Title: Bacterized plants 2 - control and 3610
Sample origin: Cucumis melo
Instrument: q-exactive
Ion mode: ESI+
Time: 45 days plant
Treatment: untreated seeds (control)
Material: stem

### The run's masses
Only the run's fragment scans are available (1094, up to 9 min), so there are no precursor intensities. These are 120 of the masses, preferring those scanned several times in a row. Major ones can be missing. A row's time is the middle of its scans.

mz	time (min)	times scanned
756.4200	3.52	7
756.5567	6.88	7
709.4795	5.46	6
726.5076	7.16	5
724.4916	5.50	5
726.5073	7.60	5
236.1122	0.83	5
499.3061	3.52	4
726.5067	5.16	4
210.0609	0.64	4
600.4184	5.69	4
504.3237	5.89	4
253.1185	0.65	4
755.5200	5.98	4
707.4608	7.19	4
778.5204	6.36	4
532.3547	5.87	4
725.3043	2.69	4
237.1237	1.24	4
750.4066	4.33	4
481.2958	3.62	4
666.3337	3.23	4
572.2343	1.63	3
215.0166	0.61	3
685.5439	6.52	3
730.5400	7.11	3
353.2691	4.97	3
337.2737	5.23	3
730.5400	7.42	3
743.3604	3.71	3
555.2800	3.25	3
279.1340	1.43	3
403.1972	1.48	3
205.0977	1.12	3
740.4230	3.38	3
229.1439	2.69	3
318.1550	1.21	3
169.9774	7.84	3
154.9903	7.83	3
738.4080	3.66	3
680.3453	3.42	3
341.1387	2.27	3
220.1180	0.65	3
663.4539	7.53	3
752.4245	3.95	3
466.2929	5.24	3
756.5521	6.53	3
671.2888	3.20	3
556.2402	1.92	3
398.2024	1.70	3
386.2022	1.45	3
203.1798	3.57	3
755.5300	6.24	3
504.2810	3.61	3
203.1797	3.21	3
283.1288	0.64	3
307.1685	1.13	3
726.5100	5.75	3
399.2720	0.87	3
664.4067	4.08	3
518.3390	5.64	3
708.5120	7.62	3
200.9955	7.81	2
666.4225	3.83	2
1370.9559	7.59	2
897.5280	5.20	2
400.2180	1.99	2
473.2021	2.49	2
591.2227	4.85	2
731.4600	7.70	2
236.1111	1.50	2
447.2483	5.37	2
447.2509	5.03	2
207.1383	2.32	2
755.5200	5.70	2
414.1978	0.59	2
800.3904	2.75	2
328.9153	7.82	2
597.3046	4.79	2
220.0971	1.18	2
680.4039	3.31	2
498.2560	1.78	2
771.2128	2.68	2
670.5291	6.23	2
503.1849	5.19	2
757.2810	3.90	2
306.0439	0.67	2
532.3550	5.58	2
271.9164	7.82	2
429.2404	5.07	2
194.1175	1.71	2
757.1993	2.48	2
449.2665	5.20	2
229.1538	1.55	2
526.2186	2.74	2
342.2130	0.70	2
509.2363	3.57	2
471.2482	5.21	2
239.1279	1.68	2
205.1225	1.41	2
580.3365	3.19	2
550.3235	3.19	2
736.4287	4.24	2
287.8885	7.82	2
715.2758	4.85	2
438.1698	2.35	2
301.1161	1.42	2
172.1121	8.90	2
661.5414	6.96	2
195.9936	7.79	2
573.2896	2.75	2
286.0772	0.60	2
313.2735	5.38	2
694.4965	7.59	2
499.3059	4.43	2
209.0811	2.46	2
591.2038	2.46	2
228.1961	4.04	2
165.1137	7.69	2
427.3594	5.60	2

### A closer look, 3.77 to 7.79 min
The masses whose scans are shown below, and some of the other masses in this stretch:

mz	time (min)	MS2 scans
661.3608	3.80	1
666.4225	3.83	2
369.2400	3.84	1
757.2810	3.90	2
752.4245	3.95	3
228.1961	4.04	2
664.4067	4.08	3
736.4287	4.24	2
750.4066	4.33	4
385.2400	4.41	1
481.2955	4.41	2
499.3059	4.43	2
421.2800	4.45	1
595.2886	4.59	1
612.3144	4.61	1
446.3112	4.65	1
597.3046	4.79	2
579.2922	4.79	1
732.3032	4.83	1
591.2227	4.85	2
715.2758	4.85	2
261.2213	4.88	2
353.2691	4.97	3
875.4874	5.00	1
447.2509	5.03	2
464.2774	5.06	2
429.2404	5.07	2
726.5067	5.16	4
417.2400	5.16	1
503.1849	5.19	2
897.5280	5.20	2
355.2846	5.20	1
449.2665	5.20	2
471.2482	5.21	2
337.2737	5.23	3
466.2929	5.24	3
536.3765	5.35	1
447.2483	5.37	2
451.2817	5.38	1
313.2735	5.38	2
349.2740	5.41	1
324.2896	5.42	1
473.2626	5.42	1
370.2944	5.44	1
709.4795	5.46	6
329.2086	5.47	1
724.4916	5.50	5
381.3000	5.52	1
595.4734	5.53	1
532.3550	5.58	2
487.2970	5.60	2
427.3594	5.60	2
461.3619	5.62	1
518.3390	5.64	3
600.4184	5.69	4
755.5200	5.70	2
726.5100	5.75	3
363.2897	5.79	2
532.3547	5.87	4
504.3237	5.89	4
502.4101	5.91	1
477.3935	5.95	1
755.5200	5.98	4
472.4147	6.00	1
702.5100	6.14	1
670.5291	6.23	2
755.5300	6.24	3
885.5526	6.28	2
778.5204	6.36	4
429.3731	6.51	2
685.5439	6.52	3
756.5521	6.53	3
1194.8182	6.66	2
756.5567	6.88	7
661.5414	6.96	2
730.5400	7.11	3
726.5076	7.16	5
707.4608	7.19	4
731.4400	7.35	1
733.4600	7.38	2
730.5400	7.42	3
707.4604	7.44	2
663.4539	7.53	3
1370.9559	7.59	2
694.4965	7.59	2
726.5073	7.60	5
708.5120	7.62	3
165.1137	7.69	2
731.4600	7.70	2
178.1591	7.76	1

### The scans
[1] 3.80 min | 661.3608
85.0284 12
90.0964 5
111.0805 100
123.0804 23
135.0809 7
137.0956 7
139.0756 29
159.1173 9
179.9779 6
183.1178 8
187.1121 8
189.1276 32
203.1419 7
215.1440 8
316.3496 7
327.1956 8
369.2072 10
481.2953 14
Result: Ion formula probably C36H53O11+. This ion alone may not settle the call. Estimated probability 0.56.
Assigned peaks: m/z 85.0284 C4H5O2+; m/z 111.0805 C7H11O+; m/z 123.0804 C8H11O+; m/z 135.0809 C9H11O+; m/z 137.0956 C9H13O+; m/z 139.0756 C8H11O2+; m/z 159.1173 C12H15+; m/z 183.1178 C14H15+; m/z 187.1121 C13H15O+; m/z 189.1276 C13H17O+; m/z 215.1440 C15H19O+; m/z 327.1956 C21H27O3+; m/z 369.2072 C23H29O4+; m/z 481.2953 C30H41O5+

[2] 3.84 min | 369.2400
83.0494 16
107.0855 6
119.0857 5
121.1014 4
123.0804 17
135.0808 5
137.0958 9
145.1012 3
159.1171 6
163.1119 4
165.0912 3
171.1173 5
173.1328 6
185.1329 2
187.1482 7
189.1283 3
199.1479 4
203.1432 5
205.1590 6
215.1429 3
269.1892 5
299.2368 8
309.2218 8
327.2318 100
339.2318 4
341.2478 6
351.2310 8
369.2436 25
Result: Tentatively Medroxyprogesterone acetate, CC(=O)OC1(C(C)=O)CCC2C3CC(C)C4=CC(=O)CCC4(C)C3CCC21C or a related isomer (C24H34O4, [M+H-H2O]+). Estimated probability 0.64. Likely class: Steroids and steroid derivatives.
Structure candidates, most likely first: Medroxyprogesterone acetate, CC(=O)OC1(C(C)=O)CCC2C3CC(C)C4=CC(=O)CCC4(C)C3CCC21C as [M+H-H2O]+, p=18%; CC(=O)OC1(C)C(=O)CCC2C3CC(C)C4=CC(=O)CCC4(C)C3CCC21C as [M+H-H2O]+, p=6%; COC1=CC2=C(C=O)CC3C(CCC4(C)C(C(C)=O)=C(C)CC34)C2(C)CC1 as [M+H]+, p=5%; Hexanorcucurbitacin F, CC(=O)C1C(O)CC2(C)C3CC=C4C(CC(O)C(O)C4(C)C)C3(C)C(=O)CC12C as [M+H-2H2O]+, p=5%; CC(=O)C1=CCC2(C)C3CC=C4C(CCC(=O)C4(C)C)C3(C)C(=O)CC12C as [M+H]+ (in silico), p=3%; not listed, p=63%
Assigned peaks: m/z 83.0494 C5H7O+; m/z 107.0855 C8H11+; m/z 119.0857 C9H11+; m/z 121.1014 C9H13+; m/z 123.0804 C8H11O+; m/z 135.0808 C9H11O+; m/z 137.0958 C9H13O+; m/z 159.1171 C12H15+; m/z 171.1173 C13H15+; m/z 173.1328 C13H17+; m/z 187.1482 C14H19+; m/z 199.1479 C15H19+; m/z 203.1432 C14H19O+; m/z 205.1590 C14H21O+; m/z 269.1892 C19H25O+; m/z 299.2368 C21H31O+; m/z 309.2218 C22H29O+; m/z 327.2318 C22H31O2+; m/z 341.2478 C23H33O2+; m/z 351.2310 C24H31O2+; m/z 369.2436 precursor

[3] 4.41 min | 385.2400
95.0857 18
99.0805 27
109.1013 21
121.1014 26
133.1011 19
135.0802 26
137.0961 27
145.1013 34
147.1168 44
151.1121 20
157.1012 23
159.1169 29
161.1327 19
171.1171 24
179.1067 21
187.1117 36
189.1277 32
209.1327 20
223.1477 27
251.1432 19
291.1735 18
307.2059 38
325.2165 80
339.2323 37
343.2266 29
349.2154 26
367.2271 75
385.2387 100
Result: Ion formula probably C24H33O4+. Estimated probability 0.79.
Assigned peaks: m/z 95.0857 C7H11+; m/z 99.0805 C6H11O+; m/z 109.1013 C8H13+; m/z 121.1014 C9H13+; m/z 133.1011 C10H13+; m/z 135.0802 C9H11O+; m/z 137.0961 C9H13O+; m/z 145.1013 C11H13+; m/z 147.1168 C11H15+; m/z 151.1121 C10H15O+; m/z 157.1012 C12H13+; m/z 159.1169 C12H15+; m/z 161.1327 C12H17+; m/z 171.1171 C13H15+; m/z 179.1067 C11H15O2+; m/z 187.1117 C13H15O+; m/z 189.1277 C13H17O+; m/z 209.1327 C16H17+; m/z 223.1477 C17H19+; m/z 251.1432 C18H19O+; m/z 291.1735 C21H23O+; m/z 307.2059 C22H27O+; m/z 325.2165 C22H29O2+; m/z 339.2323 C23H31O2+; m/z 343.2266 C22H31O3+; m/z 349.2154 C24H29O2+; m/z 367.2271 C24H31O3+; m/z 385.2387 precursor

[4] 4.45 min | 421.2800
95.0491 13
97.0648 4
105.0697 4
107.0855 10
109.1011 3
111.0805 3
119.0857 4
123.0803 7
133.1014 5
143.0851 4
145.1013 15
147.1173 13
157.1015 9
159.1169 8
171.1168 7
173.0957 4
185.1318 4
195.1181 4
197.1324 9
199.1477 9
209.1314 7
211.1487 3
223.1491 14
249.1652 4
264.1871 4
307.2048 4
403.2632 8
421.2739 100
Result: Formula candidates: C21H41O8+ 0.76. The first would be C21H40O8 as [M+H]+. Assuming C21H41O8+: fragment formulas: 223.1491 C17H19+, 211.1487 C16H19+, 209.1314 C16H17+, 199.1477 C15H19+, 197.1324 C15H17+, 185.1318 C14H17+, 173.0957 C12H13O+, 171.1168 C13H15+, 159.1169 C12H15+, 157.1015 C12H13+, 147.1173 C11H15+, 145.1013 C11H13+, 143.0851 C11H11+, 133.1014 C10H13+, 123.0803 C8H11O+, 119.0857 C9H11+, 111.0805 C7H11O+, 109.1011 C8H13+, 107.0855 C8H11+, 105.0697 C8H9+, 97.0648 C6H9O+, 95.0491 C6H7O+.

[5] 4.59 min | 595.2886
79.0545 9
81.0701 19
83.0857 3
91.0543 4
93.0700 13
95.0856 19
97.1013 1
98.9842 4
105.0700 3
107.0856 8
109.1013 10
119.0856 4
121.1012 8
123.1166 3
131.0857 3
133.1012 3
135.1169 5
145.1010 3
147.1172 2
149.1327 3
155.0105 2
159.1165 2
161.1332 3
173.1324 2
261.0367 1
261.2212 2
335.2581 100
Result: Likely the lipid LPI 18:3 (C27H47O12P, [M+H]+). Estimated probability 0.74.
Assigned peaks: m/z 79.0545 C6H7+; m/z 81.0701 C6H9+; m/z 91.0543 C7H7+; m/z 93.0700 C7H9+; m/z 95.0856 C7H11+; m/z 98.9842 H4O4P+; m/z 107.0856 C8H11+; m/z 109.1013 C8H13+; m/z 121.1012 C9H13+; m/z 135.1169 C10H15+; m/z 335.2581 C21H35O3+

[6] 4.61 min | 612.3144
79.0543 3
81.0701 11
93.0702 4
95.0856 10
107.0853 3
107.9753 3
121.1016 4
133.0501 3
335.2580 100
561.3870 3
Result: Elutes with scan 5, and the two masses fit one molecule, C27H47O12P, as [M+H]+ there and [M+NH4]+ here. That would make the ion C27H51NO12P+.
Assigned peaks: m/z 81.0701 C6H9+; m/z 95.0856 C7H11+; m/z 121.1016 C9H13+; m/z 335.2580 C21H35O3+

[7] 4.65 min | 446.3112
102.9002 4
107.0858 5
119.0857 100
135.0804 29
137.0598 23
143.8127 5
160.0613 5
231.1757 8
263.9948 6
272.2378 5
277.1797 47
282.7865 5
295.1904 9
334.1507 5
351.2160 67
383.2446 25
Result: Small ions: 119.0857 C9H11+, 107.0858 C8H11+.

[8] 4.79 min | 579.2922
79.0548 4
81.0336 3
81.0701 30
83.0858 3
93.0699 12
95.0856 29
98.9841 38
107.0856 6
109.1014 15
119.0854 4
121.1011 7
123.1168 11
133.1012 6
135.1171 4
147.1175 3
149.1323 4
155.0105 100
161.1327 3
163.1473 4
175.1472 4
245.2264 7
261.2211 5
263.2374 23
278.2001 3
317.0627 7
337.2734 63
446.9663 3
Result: Ion formula probably C27H48O11P+. Estimated probability 0.81. Likely class: Glycerophospholipids.
Assigned peaks: m/z 79.0548 C6H7+; m/z 81.0701 C6H9+; m/z 93.0699 C7H9+; m/z 95.0856 C7H11+; m/z 98.9841 H4O4P+; m/z 107.0856 C8H11+; m/z 109.1014 C8H13+; m/z 121.1011 C9H13+; m/z 123.1168 C9H15+; m/z 133.1012 C10H13+; m/z 149.1323 C11H17+; m/z 155.0105 C3H8O5P+; m/z 175.1472 C13H19+; m/z 245.2264 C18H29+; m/z 261.2211 C18H29O+; m/z 263.2374 C18H31O+; m/z 317.0627 C9H18O10P+; m/z 337.2734 C21H37O3+

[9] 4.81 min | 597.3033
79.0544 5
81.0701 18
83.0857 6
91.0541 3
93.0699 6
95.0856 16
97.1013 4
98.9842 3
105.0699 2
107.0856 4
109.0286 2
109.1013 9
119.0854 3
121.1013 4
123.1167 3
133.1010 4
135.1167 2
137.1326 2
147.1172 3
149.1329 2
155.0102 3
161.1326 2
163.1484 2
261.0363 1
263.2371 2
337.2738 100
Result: A weak lead: LPI 18:2, C27H49O12P, [M+H]+. Estimated probability 0.66.
Assigned peaks: m/z 79.0544 C6H7+; m/z 81.0701 C6H9+; m/z 83.0857 C6H11+; m/z 93.0699 C7H9+; m/z 95.0856 C7H11+; m/z 97.1013 C7H13+; m/z 107.0856 C8H11+; m/z 109.1013 C8H13+; m/z 121.1013 C9H13+; m/z 337.2738 C21H37O3+

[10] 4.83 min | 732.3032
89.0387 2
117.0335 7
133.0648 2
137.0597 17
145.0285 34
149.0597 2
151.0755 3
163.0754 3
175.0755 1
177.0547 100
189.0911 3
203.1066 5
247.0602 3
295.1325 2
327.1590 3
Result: Tentatively COc1cc(C=CC(=O)OCC(Cc2ccc(O)c(OC)c2)C(COC(=O)C=Cc2ccc(O)c(OC)c2)Cc2ccc(O)c(OC)c2)ccc1O (C40H42O12, [M+NH4]+). Estimated probability 0.65. Likely class: Dibenzylbutane lignans.
Structure candidates for C40H42O12 [M+NH4]+, most likely first: COc1cc(C=CC(=O)OCC(Cc2ccc(O)c(OC)c2)C(COC(=O)C=Cc2ccc(O)c(OC)c2)Cc2ccc(O)c(OC)c2)ccc1O, p=65%; COc1ccc(C=CC(=O)OCC(Cc2ccc(O)c(OC)c2)C(COC(=O)C=Cc2ccc(O)c(OC)c2)Cc2ccc(O)c(OC)c2)cc1O, p=7%; not listed, p=28%
Assigned peaks: m/z 117.0335 C8H5O+; m/z 137.0597 C8H9O2+; m/z 145.0285 C9H5O2+; m/z 177.0547 C10H9O3+; m/z 203.1066 C13H15O2+

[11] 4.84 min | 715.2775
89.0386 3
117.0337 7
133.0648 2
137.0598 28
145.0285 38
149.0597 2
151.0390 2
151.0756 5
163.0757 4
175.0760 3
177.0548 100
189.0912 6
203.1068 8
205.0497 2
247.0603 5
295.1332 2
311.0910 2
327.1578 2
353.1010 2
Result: Elutes with scan 10, and together they fit one molecule, C40H42O12, as [M+NH4]+ there and [M+H]+ here. The ion is then C40H43O12+.
Assigned peaks: m/z 117.0337 C8H5O+; m/z 137.0598 C8H9O2+; m/z 145.0285 C9H5O2+; m/z 151.0756 C9H11O2+; m/z 177.0548 C10H9O3+; m/z 189.0912 C12H13O2+; m/z 203.1068 C13H15O2+; m/z 247.0603 C13H11O5+

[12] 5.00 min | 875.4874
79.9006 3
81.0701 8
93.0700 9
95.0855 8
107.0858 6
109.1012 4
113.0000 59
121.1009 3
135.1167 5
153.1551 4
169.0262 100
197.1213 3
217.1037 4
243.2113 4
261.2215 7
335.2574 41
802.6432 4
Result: Small ions: 107.0858 C8H11+, 95.0855 C7H11+, 93.0700 C7H9+, 81.0701 C6H9+.

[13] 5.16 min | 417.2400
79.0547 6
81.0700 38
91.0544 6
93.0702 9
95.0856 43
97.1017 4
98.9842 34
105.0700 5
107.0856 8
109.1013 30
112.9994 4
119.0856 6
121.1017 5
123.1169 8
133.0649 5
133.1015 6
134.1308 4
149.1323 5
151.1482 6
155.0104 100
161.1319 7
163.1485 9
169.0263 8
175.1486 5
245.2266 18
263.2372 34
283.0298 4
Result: Ion formula probably C21H38O6P+. Estimated probability 0.64.
Structure candidates for C21H37O6P [M+H]+, most likely first: CPA(18:2(9Z,12Z)/0:0), CCCCCC=CCC=CCCCCCCCC(=O)OCC1COP(=O)(O)O1, p=43%; not listed, p=57%
Assigned peaks: m/z 79.0547 C6H7+; m/z 81.0700 C6H9+; m/z 91.0544 C7H7+; m/z 93.0702 C7H9+; m/z 95.0856 C7H11+; m/z 97.1017 C7H13+; m/z 98.9842 H4O4P+; m/z 105.0700 C8H9+; m/z 107.0856 C8H11+; m/z 109.1013 C8H13+; m/z 112.9994 CH6O4P+; m/z 119.0856 C9H11+; m/z 121.1017 C9H13+; m/z 123.1169 C9H15+; m/z 133.0649 C9H9O+; m/z 133.1015 C10H13+; m/z 149.1323 C11H17+; m/z 151.1482 C11H19+; m/z 155.0104 C3H8O5P+; m/z 161.1319 C12H17+; m/z 163.1485 C12H19+; m/z 169.0263 C4H10O5P+; m/z 175.1486 C13H19+; m/z 245.2266 C18H29+; m/z 263.2372 C18H31O+

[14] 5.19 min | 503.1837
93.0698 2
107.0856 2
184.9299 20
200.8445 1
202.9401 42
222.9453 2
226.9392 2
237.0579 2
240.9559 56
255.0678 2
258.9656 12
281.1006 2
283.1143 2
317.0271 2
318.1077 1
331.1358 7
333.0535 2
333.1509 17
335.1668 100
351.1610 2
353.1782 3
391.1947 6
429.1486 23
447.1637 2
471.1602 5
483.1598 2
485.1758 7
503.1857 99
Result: Formula candidates: C21H37NaO8PS+ 0.08.

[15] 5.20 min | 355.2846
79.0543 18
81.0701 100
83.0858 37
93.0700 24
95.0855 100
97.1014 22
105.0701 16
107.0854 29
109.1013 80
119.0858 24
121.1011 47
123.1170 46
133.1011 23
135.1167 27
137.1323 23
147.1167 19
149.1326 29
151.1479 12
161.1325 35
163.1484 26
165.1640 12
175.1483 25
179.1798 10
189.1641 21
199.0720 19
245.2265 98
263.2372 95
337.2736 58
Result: Likely formula C21H38O4 ([M+H]+, ion C21H39O4+). Estimated probability 0.95.
Assigned peaks: m/z 79.0543 C6H7+; m/z 81.0701 C6H9+; m/z 83.0858 C6H11+; m/z 93.0700 C7H9+; m/z 95.0855 C7H11+; m/z 97.1014 C7H13+; m/z 105.0701 C8H9+; m/z 107.0854 C8H11+; m/z 109.1013 C8H13+; m/z 119.0858 C9H11+; m/z 121.1011 C9H13+; m/z 123.1170 C9H15+; m/z 133.1011 C10H13+; m/z 135.1167 C10H15+; m/z 137.1323 C10H17+; m/z 147.1167 C11H15+; m/z 149.1326 C11H17+; m/z 151.1479 C11H19+; m/z 161.1325 C12H17+; m/z 163.1484 C12H19+; m/z 165.1640 C12H21+; m/z 175.1483 C13H19+; m/z 179.1798 C13H23+; m/z 189.1641 C14H21+; m/z 245.2265 C18H29+; m/z 263.2372 C18H31O+; m/z 337.2736 C21H37O3+

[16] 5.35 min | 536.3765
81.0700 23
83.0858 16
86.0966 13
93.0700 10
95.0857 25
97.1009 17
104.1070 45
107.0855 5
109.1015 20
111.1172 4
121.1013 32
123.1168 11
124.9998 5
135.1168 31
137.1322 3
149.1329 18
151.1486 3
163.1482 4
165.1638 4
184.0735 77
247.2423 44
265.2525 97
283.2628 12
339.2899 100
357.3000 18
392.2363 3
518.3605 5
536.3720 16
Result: Small ions: 149.1329 C11H17+, 135.1168 C10H15+, 123.1168 C9H15+, 121.1013 C9H13+, 109.1015 C8H13+, 107.0855 C8H11+, 104.1070 C5H14NO+, 97.1009 C7H13+, 95.0857 C7H11+, 93.0700 C7H9+, 86.0966 C5H12N+, 83.0858 C6H11+, 81.0700 C6H9+. Often a marker: 104.1070 (choline); isomers are possible. Formula candidates: C31H54NO4S+ 0.45; C34H50NO4+ 0.10.

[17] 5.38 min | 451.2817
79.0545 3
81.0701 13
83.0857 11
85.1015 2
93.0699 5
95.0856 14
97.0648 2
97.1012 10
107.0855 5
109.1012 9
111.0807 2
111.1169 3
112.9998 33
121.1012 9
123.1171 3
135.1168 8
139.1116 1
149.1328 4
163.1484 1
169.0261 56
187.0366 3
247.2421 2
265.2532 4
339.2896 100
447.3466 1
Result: Tentatively CCCCCCCCC=CCCCCCCCC(=O)OCC(O)COP(=O)(O)OC or a related isomer (C22H43O7P, [M+H]+). Estimated probability 0.63. Likely class: Glycerophospholipids.
Assigned peaks: m/z 81.0701 C6H9+; m/z 83.0857 C6H11+; m/z 93.0699 C7H9+; m/z 95.0856 C7H11+; m/z 97.1012 C7H13+; m/z 107.0855 C8H11+; m/z 109.1012 C8H13+; m/z 112.9998 CH6O4P+; m/z 121.1012 C9H13+; m/z 135.1168 C10H15+; m/z 169.0261 C4H10O5P+; m/z 339.2896 C21H39O3+

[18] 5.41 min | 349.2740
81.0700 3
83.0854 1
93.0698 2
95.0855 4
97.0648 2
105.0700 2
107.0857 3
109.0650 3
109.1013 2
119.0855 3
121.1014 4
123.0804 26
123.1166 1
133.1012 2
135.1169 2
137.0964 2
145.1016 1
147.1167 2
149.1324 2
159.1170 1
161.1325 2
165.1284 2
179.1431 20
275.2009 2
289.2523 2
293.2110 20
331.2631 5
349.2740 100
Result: Composition C22H37O3+; not identified further. Estimated probability 0.99.
Assigned peaks: m/z 81.0700 C6H9+; m/z 83.0854 C6H11+; m/z 93.0698 C7H9+; m/z 95.0855 C7H11+; m/z 97.0648 C6H9O+; m/z 105.0700 C8H9+; m/z 107.0857 C8H11+; m/z 109.0650 C7H9O+; m/z 109.1013 C8H13+; m/z 119.0855 C9H11+; m/z 121.1014 C9H13+; m/z 123.0804 C8H11O+; m/z 123.1166 C9H15+; m/z 133.1012 C10H13+; m/z 135.1169 C10H15+; m/z 137.0964 C9H13O+; m/z 145.1016 C11H13+; m/z 147.1167 C11H15+; m/z 149.1324 C11H17+; m/z 159.1170 C12H15+; m/z 161.1325 C12H17+; m/z 165.1284 C11H17O+; m/z 179.1431 C12H19O+; m/z 275.2009 C18H27O2+; m/z 289.2523 C20H33O+; m/z 293.2110 C18H29O3+; m/z 331.2631 C22H35O2+; m/z 349.2740 precursor

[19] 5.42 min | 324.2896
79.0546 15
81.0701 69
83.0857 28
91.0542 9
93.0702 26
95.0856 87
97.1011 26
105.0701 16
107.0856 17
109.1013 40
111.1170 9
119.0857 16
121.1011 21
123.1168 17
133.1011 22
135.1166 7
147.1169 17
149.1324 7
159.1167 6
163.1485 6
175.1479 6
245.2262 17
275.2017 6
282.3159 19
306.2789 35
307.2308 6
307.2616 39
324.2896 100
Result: Composition C20H38NO2+; not identified further. Estimated probability 1.00.
Assigned peaks: m/z 79.0546 C6H7+; m/z 81.0701 C6H9+; m/z 83.0857 C6H11+; m/z 91.0542 C7H7+; m/z 93.0702 C7H9+; m/z 95.0856 C7H11+; m/z 97.1011 C7H13+; m/z 105.0701 C8H9+; m/z 107.0856 C8H11+; m/z 109.1013 C8H13+; m/z 111.1170 C8H15+; m/z 119.0857 C9H11+; m/z 121.1011 C9H13+; m/z 123.1168 C9H15+; m/z 133.1011 C10H13+; m/z 135.1166 C10H15+; m/z 147.1169 C11H15+; m/z 149.1324 C11H17+; m/z 159.1167 C12H15+; m/z 163.1485 C12H19+; m/z 175.1479 C13H19+; m/z 245.2262 C18H29+; m/z 306.2789 C20H36NO+; m/z 307.2616 C20H35O2+; m/z 324.2896 precursor

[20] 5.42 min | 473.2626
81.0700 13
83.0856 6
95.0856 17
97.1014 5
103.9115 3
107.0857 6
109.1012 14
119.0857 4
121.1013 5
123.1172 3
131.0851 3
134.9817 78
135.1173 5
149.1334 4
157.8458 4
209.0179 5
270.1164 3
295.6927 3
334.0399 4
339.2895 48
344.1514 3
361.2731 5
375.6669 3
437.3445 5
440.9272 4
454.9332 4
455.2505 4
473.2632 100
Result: Elutes with scan 17, and together they fit one molecule, C22H43O7P, as [M+H]+ there and [M+Na]+ here. Tentatively CCCCCCCCC=CCCCCCCCC(=O)OCC(O)COP(=O)(O)OC or a related isomer (C22H43O7P, [M+Na]+). Estimated probability 0.51. Likely class: Glycerophospholipids.
Assigned peaks: m/z 81.0700 C6H9+; m/z 83.0856 C6H11+; m/z 95.0856 C7H11+; m/z 97.1014 C7H13+; m/z 107.0857 C8H11+; m/z 109.1012 C8H13+; m/z 119.0857 C9H11+; m/z 121.1013 C9H13+; m/z 123.1172 C9H15+; m/z 134.9817 CH5NaO4P+; m/z 135.1173 C10H15+; m/z 149.1334 C11H17+; m/z 209.0179 C4H11NaO6P+; m/z 339.2895 C21H39O3+; m/z 361.2731 C21H38NaO3+; m/z 473.2632 precursor

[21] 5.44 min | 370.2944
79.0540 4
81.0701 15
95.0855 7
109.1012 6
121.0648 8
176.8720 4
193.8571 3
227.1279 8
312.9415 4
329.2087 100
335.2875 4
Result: Composition C21H40NO4+; not identified further. A better scan would help confirm this. Some main peaks are unassigned, so the spectrum may be mixed.

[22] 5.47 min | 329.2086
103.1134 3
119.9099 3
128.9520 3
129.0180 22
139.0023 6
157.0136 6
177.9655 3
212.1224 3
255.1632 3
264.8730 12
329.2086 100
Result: Composition C19H30NaO3+; not identified further. This ion alone may not settle the call.

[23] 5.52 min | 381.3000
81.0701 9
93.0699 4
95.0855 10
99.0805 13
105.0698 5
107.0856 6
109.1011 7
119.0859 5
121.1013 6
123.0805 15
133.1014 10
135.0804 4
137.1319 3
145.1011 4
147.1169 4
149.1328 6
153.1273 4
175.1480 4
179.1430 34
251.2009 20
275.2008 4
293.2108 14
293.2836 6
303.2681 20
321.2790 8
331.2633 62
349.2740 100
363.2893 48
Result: Composition C23H41O4+; not identified further. Estimated probability 0.99.
Assigned peaks: m/z 81.0701 C6H9+; m/z 93.0699 C7H9+; m/z 95.0855 C7H11+; m/z 99.0805 C6H11O+; m/z 105.0698 C8H9+; m/z 107.0856 C8H11+; m/z 109.1011 C8H13+; m/z 119.0859 C9H11+; m/z 121.1013 C9H13+; m/z 123.0805 C8H11O+; m/z 133.1014 C10H13+; m/z 149.1328 C11H17+; m/z 175.1480 C13H19+; m/z 179.1430 C12H19O+; m/z 251.2009 C16H27O2+; m/z 293.2108 C18H29O3+; m/z 293.2836 C20H37O+; m/z 303.2681 C21H35O+; m/z 321.2790 C21H37O2+; m/z 331.2633 C22H35O2+; m/z 349.2740 C22H37O3+; m/z 363.2893 C23H39O3+

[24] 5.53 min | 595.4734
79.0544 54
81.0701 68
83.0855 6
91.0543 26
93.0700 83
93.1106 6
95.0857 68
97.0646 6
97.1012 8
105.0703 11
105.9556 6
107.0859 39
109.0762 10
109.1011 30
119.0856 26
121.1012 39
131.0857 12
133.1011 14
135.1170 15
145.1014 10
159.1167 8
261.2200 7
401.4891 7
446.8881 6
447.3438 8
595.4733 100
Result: Composition C39H63O4+; not identified further. Estimated probability 1.00. Likely class: Glycerolipids.
Assigned peaks: m/z 79.0544 C6H7+; m/z 81.0701 C6H9+; m/z 83.0855 C6H11+; m/z 91.0543 C7H7+; m/z 93.0700 C7H9+; m/z 95.0857 C7H11+; m/z 97.0646 C6H9O+; m/z 97.1012 C7H13+; m/z 105.0703 C8H9+; m/z 107.0859 C8H11+; m/z 109.1011 C8H13+; m/z 119.0856 C9H11+; m/z 121.1012 C9H13+; m/z 131.0857 C10H11+; m/z 133.1011 C10H13+; m/z 135.1170 C10H15+; m/z 145.1014 C11H13+; m/z 159.1167 C12H15+; m/z 261.2200 C18H29O+; m/z 595.4733 precursor

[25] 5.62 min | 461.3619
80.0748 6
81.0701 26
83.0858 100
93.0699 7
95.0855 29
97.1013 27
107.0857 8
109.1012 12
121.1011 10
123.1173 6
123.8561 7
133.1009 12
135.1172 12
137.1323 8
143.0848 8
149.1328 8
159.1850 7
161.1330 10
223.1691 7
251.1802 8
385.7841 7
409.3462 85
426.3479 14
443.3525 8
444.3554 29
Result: Composition C29H49O4+; not identified further. Estimated probability 0.99. Likely class: Steroids and steroid derivatives.
Assigned peaks: m/z 81.0701 C6H9+; m/z 83.0858 C6H11+; m/z 93.0699 C7H9+; m/z 95.0855 C7H11+; m/z 97.1013 C7H13+; m/z 107.0857 C8H11+; m/z 109.1012 C8H13+; m/z 121.1011 C9H13+; m/z 123.1173 C9H15+; m/z 133.1009 C10H13+; m/z 135.1172 C10H15+; m/z 137.1323 C10H17+; m/z 143.0848 C11H11+; m/z 149.1328 C11H17+; m/z 161.1330 C12H17+; m/z 223.1691 C14H23O2+; m/z 251.1802 C19H23+; m/z 426.3479 C29H46O2+•; m/z 443.3525 C29H47O3+

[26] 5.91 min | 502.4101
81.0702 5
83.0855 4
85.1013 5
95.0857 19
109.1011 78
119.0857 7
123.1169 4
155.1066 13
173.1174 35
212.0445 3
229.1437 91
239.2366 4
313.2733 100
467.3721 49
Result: Composition C28H56NO6+; not identified further. Estimated probability 1.00. Likely class: Glycerolipids.
Assigned peaks: m/z 81.0702 C6H9+; m/z 85.1013 C6H13+; m/z 95.0857 C7H11+; m/z 109.1011 C8H13+; m/z 119.0857 C9H11+; m/z 155.1066 C9H15O2+; m/z 173.1174 C9H17O3+; m/z 229.1437 C12H21O4+; m/z 313.2733 C19H37O3+; m/z 467.3721 C28H51O5+

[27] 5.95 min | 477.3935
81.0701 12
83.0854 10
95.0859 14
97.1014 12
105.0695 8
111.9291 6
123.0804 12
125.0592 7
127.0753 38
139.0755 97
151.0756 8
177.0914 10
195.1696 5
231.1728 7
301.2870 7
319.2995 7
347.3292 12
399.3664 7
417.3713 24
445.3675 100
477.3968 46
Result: Composition C30H53O4+; not identified further. Estimated probability 0.99.
Assigned peaks: m/z 81.0701 C6H9+; m/z 83.0854 C6H11+; m/z 95.0859 C7H11+; m/z 97.1014 C7H13+; m/z 105.0695 C8H9+; m/z 123.0804 C8H11O+; m/z 125.0592 C7H9O2+; m/z 127.0753 C7H11O2+; m/z 139.0755 C8H11O2+; m/z 151.0756 C9H11O2+; m/z 177.0914 C11H13O2+; m/z 319.2995 C22H39O+; m/z 347.3292 C24H43O+; m/z 417.3713 C28H49O2+; m/z 445.3675 C29H49O3+; m/z 477.3968 precursor

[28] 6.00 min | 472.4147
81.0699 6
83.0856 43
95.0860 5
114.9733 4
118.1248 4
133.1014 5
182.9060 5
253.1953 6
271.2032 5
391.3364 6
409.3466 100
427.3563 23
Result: Ion formula probably C31H54NO2+. Estimated probability 0.78.
Assigned peaks: m/z 81.0699 C6H9+; m/z 83.0856 C6H11+; m/z 95.0860 C7H11+; m/z 133.1014 C10H13+; m/z 253.1953 C19H25+; m/z 391.3364 C29H43+; m/z 409.3466 C29H45O+; m/z 427.3563 C29H47O2+

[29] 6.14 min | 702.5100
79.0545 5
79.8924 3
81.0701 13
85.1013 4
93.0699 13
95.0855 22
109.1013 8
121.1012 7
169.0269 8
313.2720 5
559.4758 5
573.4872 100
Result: Tentatively CCC=CCC=CCC=CCCCCCCCC(=O)OC(COC(=O)CCCCCCCCCCCCCCC)COP(=O)(O)OC or a related isomer (C38H69O8P, [M+NH4]+). Estimated probability 0.59. Likely class: Glycerophospholipids.
Assigned peaks: m/z 79.0545 C6H7+; m/z 81.0701 C6H9+; m/z 93.0699 C7H9+; m/z 95.0855 C7H11+; m/z 109.1013 C8H13+; m/z 121.1012 C9H13+; m/z 169.0269 C4H10O5P+; m/z 573.4872 C37H65O4+

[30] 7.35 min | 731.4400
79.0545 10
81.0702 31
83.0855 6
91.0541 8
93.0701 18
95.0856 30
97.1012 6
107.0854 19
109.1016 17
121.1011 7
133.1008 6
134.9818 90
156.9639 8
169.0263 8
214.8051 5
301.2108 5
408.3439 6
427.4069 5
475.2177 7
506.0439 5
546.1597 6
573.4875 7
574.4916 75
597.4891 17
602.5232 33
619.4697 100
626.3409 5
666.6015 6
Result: Small ions: 133.1008 C10H13+, 121.1011 C9H13+, 109.1016 C8H13+, 107.0854 C8H11+, 97.1012 C7H13+, 95.0856 C7H11+, 93.0701 C7H9+, 91.0541 C7H7+, 83.0855 C6H11+, 81.0702 C6H9+, 79.0545 C6H7+.

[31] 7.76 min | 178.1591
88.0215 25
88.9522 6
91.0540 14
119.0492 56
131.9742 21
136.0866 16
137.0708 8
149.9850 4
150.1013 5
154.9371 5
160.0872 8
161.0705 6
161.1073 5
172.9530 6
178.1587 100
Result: Small ions: 91.0540 C7H7+. Often a marker: 91.0540 (benzyl or tropylium); isomers are possible.

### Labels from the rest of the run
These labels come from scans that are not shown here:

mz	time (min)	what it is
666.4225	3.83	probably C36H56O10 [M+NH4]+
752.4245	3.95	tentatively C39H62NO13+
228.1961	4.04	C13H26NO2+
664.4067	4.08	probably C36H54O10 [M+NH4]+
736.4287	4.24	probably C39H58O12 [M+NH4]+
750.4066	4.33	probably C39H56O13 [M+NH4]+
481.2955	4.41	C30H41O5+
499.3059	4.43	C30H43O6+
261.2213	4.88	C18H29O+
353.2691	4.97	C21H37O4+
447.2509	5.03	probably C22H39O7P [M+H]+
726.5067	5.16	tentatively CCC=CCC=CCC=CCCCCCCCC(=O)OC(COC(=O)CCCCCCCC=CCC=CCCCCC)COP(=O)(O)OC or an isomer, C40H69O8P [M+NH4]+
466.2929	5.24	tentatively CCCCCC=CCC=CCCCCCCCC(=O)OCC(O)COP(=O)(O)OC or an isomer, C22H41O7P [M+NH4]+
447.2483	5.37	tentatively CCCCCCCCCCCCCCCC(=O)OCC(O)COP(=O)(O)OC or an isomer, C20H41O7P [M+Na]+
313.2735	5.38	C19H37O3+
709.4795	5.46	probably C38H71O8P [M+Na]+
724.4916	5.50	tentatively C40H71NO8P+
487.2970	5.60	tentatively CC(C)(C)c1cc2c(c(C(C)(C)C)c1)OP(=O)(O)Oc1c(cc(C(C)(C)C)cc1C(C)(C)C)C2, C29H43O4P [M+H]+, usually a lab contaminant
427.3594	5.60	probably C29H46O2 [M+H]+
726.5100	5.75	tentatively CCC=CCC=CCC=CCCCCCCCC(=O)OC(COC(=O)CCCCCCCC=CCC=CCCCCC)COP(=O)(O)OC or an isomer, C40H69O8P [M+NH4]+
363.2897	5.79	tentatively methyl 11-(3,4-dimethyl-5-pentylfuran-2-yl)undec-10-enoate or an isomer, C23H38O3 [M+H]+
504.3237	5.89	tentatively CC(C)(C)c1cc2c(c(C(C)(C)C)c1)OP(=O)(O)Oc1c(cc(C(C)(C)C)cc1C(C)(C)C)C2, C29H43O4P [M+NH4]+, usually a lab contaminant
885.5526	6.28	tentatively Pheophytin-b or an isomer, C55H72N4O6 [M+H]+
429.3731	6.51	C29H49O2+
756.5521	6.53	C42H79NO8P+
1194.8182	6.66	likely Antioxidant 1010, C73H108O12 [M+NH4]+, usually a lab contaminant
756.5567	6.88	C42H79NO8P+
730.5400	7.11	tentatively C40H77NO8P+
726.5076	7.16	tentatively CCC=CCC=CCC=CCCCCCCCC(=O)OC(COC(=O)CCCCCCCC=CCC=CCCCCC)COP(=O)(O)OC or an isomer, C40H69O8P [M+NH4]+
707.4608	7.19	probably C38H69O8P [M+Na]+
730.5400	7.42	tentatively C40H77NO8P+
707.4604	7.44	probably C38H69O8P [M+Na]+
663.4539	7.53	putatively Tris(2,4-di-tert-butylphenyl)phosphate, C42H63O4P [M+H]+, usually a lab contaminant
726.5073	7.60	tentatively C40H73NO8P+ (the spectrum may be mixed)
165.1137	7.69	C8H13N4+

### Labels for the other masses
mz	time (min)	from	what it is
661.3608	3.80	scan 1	tentatively C36H53O11+
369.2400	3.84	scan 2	tentatively Medroxyprogesterone acetate or an isomer, C24H34O4 [M+H-H2O]+
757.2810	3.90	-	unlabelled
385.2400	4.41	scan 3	tentatively C24H33O4+
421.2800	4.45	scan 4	unlabelled
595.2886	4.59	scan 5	likely LPI 18:3, C27H47O12P [M+H]+
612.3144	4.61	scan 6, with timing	probably [M+NH4]+ of the molecule that gives 595.2886 (likely LPI 18:3)
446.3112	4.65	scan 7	unlabelled
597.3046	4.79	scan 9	tentatively LPI 18:2, C27H49O12P [M+H]+
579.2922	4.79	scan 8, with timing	probably [M+H-H2O]+ of the molecule that gives 597.3046 (tentatively LPI 18:2)
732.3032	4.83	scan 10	tentatively COc1cc(C=CC(=O)OCC(Cc2ccc(O)c(OC)c2)C(COC(=O)C=Cc2ccc(O)c(OC)c2)Cc2ccc(O)c(OC)c2)ccc1O, C40H42O12 [M+NH4]+
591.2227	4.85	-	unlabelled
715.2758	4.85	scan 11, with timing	probably [M+H]+ of the molecule that gives 732.3032 (C40H42O12)
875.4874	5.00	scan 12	unlabelled
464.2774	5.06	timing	probably [M+NH4]+ of the molecule that gives 447.2509 (C22H39O7P)
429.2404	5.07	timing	probably [M+H-H2O]+ of the molecule that gives 447.2509 (C22H39O7P)
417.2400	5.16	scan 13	tentatively C21H38O6P+
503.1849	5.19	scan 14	unlabelled
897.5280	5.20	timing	probably [2M+H]+ of the molecule that gives 466.2929 (tentatively CCCCCC=CCC=CCCCCCCCC(=O)OCC(O)COP(=O)(O)OC or an isomer)
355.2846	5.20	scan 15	probably C21H38O4 [M+H]+
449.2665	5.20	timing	probably [M+H]+ of the molecule that gives 466.2929 (tentatively CCCCCC=CCC=CCCCCCCCC(=O)OCC(O)COP(=O)(O)OC or an isomer)
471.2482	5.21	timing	probably [M+Na]+ of the molecule that gives 466.2929 (tentatively CCCCCC=CCC=CCCCCCCCC(=O)OCC(O)COP(=O)(O)OC or an isomer)
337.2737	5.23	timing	probably [M+H-H2O]+ of the molecule that gives 355.2846 (C21H38O4)
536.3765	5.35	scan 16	unlabelled
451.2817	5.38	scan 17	tentatively CCCCCCCCC=CCCCCCCCC(=O)OCC(O)COP(=O)(O)OC or an isomer, C22H43O7P [M+H]+
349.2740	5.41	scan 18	C22H37O3+
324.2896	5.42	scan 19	C20H38NO2+
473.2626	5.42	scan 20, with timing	probably [M+Na]+ of the molecule that gives 451.2817 (tentatively CCCCCCCCC=CCCCCCCCC(=O)OCC(O)COP(=O)(O)OC or an isomer)
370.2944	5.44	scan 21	probably C21H40NO4+ (the spectrum may be mixed)
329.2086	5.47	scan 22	probably C19H30NaO3+
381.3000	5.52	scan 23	C23H41O4+
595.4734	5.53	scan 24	C39H63O4+
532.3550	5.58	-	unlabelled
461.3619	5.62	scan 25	C29H49O4+
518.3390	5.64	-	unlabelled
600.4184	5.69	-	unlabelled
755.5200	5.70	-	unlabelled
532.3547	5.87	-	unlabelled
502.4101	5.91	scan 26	C28H56NO6+
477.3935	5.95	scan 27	C30H53O4+
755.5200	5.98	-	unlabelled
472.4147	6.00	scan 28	tentatively C31H54NO2+
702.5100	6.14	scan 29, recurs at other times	tentatively CCC=CCC=CCC=CCCCCCCCC(=O)OC(COC(=O)CCCCCCCCCCCCCCC)COP(=O)(O)OC or an isomer, C38H69O8P [M+NH4]+ (perhaps background, or a peak's tail)
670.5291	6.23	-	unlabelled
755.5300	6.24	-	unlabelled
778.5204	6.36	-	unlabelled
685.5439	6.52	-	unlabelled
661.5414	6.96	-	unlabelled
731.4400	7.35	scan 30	unlabelled
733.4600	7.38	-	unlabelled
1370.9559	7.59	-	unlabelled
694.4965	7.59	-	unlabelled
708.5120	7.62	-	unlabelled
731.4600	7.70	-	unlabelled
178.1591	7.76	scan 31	unlabelled

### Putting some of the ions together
- At 4.59 min, 2 masses probably come from one molecule, likely LPI 18:3 (C27H47O12P): 595.2886 [M+H]+ and 612.3144 [M+NH4]+.
- At 4.79 min, 2 masses probably come from one molecule, tentatively LPI 18:2 (C27H49O12P): 597.3046 [M+H]+ and 579.2922 [M+H-H2O]+.
- At 4.83 min, 2 masses probably come from one molecule, tentatively COc1cc(C=CC(=O)OCC(Cc2ccc(O)c(OC)c2)C(COC(=O)C=Cc2ccc(O)c(OC)c2)Cc2ccc(O)c(OC)c2)ccc1O (C40H42O12): 732.3032 [M+NH4]+ and 715.2758 [M+H]+.
- At 5.03 min, 3 masses probably come from one molecule, C22H39O7P: 447.2509 [M+H]+, 464.2774 [M+NH4]+ and 429.2404 [M+H-H2O]+.
- At 5.20 min, 2 masses probably come from one molecule, C21H38O4: 355.2846 [M+H]+ and 337.2737 [M+H-H2O]+.
- At 5.24 min, 4 masses probably come from one molecule, tentatively CCCCCC=CCC=CCCCCCCCC(=O)OCC(O)COP(=O)(O)OC or an isomer (C22H41O7P): 466.2929 [M+NH4]+, 449.2665 [M+H]+, 471.2482 [M+Na]+ and 897.5280 [2M+H]+.
- At 5.38 min, 2 masses probably come from one molecule, tentatively CCCCCCCCC=CCCCCCCCC(=O)OCC(O)COP(=O)(O)OC or an isomer (C22H43O7P): 451.2817 [M+H]+ and 473.2626 [M+Na]+.